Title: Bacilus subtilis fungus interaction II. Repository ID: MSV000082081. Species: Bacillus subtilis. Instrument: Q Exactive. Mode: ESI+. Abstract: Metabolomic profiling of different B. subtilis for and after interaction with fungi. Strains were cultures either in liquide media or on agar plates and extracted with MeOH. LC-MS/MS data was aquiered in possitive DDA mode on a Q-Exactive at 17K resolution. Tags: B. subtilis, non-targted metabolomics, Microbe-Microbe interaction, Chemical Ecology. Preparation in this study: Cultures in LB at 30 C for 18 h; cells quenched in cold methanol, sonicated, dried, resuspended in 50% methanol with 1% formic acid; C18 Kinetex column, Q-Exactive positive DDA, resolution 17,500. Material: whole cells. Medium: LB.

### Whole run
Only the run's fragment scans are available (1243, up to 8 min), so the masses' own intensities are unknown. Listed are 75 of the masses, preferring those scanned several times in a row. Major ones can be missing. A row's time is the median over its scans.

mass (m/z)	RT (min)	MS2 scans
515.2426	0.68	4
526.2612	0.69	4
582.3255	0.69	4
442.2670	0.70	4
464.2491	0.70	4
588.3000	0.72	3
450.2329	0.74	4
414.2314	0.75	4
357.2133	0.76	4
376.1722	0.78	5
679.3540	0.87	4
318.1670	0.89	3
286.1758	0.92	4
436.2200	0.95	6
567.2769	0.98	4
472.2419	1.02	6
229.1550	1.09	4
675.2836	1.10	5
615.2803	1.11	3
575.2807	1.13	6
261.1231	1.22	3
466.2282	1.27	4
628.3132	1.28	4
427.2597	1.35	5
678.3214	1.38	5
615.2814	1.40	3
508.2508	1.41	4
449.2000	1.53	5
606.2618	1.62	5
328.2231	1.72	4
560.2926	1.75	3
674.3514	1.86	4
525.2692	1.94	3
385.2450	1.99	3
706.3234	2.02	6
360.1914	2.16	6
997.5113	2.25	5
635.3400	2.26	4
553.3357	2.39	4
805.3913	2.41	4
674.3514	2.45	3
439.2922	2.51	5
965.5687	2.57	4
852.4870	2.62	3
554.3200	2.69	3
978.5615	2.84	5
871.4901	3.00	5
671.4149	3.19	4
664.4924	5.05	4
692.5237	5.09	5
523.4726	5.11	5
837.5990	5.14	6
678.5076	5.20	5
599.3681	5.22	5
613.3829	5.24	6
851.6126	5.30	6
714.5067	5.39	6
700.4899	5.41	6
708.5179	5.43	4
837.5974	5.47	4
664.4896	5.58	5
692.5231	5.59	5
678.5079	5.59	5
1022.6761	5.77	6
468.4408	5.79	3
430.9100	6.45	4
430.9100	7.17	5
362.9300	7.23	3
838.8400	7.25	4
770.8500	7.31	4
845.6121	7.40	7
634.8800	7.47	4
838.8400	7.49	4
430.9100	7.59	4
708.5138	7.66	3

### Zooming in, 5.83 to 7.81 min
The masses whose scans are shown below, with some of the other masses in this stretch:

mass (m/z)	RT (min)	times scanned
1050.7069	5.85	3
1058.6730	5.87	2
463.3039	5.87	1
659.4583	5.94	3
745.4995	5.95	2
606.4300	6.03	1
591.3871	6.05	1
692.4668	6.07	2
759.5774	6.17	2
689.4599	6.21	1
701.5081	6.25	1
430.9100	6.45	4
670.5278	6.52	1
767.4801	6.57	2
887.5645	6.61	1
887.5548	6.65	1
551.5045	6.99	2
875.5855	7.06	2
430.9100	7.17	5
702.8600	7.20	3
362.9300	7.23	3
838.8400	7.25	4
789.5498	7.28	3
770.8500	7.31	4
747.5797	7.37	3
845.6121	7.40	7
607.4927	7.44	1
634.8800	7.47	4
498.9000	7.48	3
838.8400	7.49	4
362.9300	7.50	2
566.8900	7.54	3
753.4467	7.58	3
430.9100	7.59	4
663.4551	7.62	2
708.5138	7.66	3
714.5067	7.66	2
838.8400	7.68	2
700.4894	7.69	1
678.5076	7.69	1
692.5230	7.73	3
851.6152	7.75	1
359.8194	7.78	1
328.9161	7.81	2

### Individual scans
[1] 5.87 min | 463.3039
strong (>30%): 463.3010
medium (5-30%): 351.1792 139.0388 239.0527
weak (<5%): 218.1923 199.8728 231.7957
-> Low-mass fragments fit 139.0388 C7H7O3+. Formula candidates: C25H44NaO6+ 0.09. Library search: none.

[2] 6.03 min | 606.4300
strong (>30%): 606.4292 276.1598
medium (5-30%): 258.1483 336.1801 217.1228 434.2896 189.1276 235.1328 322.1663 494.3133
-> Formula: undetermined. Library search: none.

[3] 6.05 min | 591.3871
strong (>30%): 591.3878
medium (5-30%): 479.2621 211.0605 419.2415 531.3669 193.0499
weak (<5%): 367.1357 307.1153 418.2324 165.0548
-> C32H56NaO8+; most likely C32H56O8 as [M+Na]+. No structure assigned. Likely class: Carboxylic acids and derivatives.
Peaks:
  591.3878: C32H56NaO8+ precursor
  531.3669: C30H52NaO6+ (C2H4O2 lost)
  479.2621: C24H40NaO8+ (C8H16 lost)
  419.2415: C22H36NaO6+ (C10H20O2 lost)
  418.2324: C22H35NaO6+•
  367.1357: C16H24NaO8+
  307.1153: C14H20NaO6+
  211.0605: C10H11O5+
  193.0499: C10H9O4+
  165.0548: C9H9O3+

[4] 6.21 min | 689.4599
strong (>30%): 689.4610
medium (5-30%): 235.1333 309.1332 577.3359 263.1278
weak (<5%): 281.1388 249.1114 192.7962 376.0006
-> Formula candidates: C38H66NaO9+ 0.44. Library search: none.

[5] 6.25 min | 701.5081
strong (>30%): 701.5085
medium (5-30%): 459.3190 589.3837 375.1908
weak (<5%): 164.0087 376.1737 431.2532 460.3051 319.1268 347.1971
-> Formula candidates: C39H70N2NaO7+ 0.10. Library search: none.

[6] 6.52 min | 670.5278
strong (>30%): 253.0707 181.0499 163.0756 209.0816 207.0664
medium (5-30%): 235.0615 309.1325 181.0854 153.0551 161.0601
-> Low-mass fragments fit 153.0551 C8H9O3+. Formula: undetermined. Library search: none.

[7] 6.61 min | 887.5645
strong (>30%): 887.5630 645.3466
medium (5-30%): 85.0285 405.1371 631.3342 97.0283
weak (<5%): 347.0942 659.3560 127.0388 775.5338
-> Low-mass fragments fit 127.0388 C6H7O3+, 97.0283 C5H5O2+, 85.0285 C4H5O2+. Formula: undetermined. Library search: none.

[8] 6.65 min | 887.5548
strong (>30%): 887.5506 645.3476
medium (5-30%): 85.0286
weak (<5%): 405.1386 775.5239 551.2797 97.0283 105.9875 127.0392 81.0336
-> Low-mass fragments fit 127.0392 C6H7O3+, 97.0283 C5H5O2+, 85.0286 C4H5O2+, 81.0336 C5H5O+. Formula: undetermined. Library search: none.

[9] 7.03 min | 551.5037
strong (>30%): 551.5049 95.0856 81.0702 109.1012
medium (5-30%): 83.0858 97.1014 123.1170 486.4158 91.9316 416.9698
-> Best ion formula, uncertain: C35H67O4+.
Peaks:
  551.5049: C35H67O4+ precursor
  123.1170: C9H15+
  109.1012: C8H13+
  97.1014: C7H13+
  95.0856: C7H11+
  83.0858: C6H11+
  81.0702: C6H9+

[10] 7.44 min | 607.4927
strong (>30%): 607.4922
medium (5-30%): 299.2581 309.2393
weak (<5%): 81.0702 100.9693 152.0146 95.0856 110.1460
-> C35H68NaO6+; most likely C35H68O6 as [M+Na]+. No structure assigned.
Peaks:
  607.4922: C35H68NaO6+ precursor
  309.2393: C17H34NaO3+
  299.2581: C18H35O3+
  95.0856: C7H11+
  81.0702: C6H9+

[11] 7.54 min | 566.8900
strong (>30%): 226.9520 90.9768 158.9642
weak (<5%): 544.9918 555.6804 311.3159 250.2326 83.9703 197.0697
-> Reads as salt cluster ion.

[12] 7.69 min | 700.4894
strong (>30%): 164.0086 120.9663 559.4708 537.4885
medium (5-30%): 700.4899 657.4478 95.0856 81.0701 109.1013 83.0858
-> C36H72NNaO8P+; most likely C36H72NO8P as [M+Na]+. No structure assigned. Likely class: Glycerophospholipids.
Peaks:
  700.4899: C36H72NNaO8P+ precursor
  657.4478: C34H67NaO8P+ (C2H5N lost)
  559.4708: C34H64NaO4+ (C2H8NO4P lost)
  537.4885: C34H65O4+ (C2H7NNaO4P lost)
  164.0086: C2H8NNaO4P+
  109.1013: C8H13+
  95.0856: C7H11+
  83.0858: C6H11+
  81.0701: C6H9+

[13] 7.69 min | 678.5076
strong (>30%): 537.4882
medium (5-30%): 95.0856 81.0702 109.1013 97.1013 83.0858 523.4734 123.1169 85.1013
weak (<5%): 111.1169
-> Elutes with scan 12, and the two masses fit one molecule, C36H72NO8P, as [M+Na]+ there and [M+H]+ here. Lipid: PE 31:0 (C36H72NO8P, [M+H]+).
Peaks:
  537.4882: C34H65O4+ (C2H8NO4P lost)
  523.4734: C33H63O4+ (C3H10NO4P lost)
  123.1169: C9H15+
  111.1169: C8H15+
  109.1013: C8H13+
  97.1013: C7H13+
  95.0856: C7H11+
  85.1013: C6H13+
  83.0858: C6H11+
  81.0702: C6H9+

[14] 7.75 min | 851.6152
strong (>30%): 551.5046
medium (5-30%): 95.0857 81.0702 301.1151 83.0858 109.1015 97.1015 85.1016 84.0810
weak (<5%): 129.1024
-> C44H88N2O11P+; most likely C44H87N2O11P as [M+H]+. No structure assigned. Likely class: Glycerophospholipids.
Peaks:
  551.5046: C35H67O4+
  129.1024: C6H13N2O+
  109.1015: C8H13+
  97.1015: C7H13+
  95.0857: C7H11+
  85.1016: C6H13+
  84.0810: C5H10N+
  83.0858: C6H11+
  81.0702: C6H9+
Possible structures for C44H87N2O11P [M+H]+ (probability):
  CCC(C)CCCCCCCCCCCCC(=O)OCC(COP(=O)(O)OCC(O)COC(=O)C(N)CCCCN)OC(=O)CCCCCCCCCCC(C)CC (0.29)
  CCCCCCCCCCCCCCCC(=O)OCC(COP(=O)(O)OCC(O)COC(=O)C(N)CCCCN)OC(=O)CCCCCCCCCCCCCCC (0.17)
  CCCCCCCCCCCCCCCCC(=O)OCC(COP(=O)(O)OCC(O)COC(=O)C(N)CCCCN)OC(=O)CCCCCCCCCCCCCC (0.13)
  something else (0.41)

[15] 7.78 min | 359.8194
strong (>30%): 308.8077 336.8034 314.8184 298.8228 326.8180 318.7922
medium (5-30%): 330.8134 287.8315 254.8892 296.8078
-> Reads as inorganic or metal-containing ion.

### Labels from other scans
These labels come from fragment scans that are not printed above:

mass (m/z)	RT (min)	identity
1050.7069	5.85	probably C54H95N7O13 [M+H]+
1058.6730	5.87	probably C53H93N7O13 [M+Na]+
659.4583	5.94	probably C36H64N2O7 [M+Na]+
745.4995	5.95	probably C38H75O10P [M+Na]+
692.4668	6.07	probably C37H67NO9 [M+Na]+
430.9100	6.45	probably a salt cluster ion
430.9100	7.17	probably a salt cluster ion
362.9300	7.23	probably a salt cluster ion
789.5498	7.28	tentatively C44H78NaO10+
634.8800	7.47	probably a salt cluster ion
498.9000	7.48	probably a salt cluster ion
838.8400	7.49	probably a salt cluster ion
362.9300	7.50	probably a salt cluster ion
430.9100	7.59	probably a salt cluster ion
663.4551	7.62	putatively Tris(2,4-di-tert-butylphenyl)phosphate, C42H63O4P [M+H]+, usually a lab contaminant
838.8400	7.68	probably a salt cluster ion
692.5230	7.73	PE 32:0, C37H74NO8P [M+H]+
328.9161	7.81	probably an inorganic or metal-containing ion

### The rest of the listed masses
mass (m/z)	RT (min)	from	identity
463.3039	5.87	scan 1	not assigned
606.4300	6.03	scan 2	not assigned
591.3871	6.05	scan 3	probably C32H56O8 [M+Na]+
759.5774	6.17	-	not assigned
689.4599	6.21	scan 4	not assigned
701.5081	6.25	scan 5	not assigned
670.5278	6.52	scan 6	not assigned
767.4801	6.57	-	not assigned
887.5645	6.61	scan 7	not assigned
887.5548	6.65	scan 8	not assigned
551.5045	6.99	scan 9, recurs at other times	tentatively C35H67O4+ (perhaps background, or a peak's tail)
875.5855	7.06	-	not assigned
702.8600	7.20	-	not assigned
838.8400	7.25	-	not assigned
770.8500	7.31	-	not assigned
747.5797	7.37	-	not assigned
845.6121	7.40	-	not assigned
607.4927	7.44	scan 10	probably C35H68O6 [M+Na]+
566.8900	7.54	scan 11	probably a salt cluster ion
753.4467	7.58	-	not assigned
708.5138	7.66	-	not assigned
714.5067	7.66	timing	probably [M+Na]+ of the molecule that gives 692.5230 (PE 32:0)
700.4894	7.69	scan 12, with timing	probably [M+Na]+ of the molecule that gives 678.5076 (PE 31:0)
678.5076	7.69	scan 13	PE 31:0, C36H72NO8P [M+H]+
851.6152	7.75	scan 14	probably C44H87N2O11P [M+H]+
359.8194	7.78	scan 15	probably an inorganic or metal-containing ion

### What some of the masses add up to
- At 7.69 min, 2 masses probably come from one molecule, PE 31:0 (C36H72NO8P): 678.5076 [M+H]+ and 700.4894 [M+Na]+.
- At 7.73 min, 2 masses probably come from one molecule, PE 32:0 (C37H74NO8P): 692.5230 [M+H]+ and 714.5067 [M+Na]+.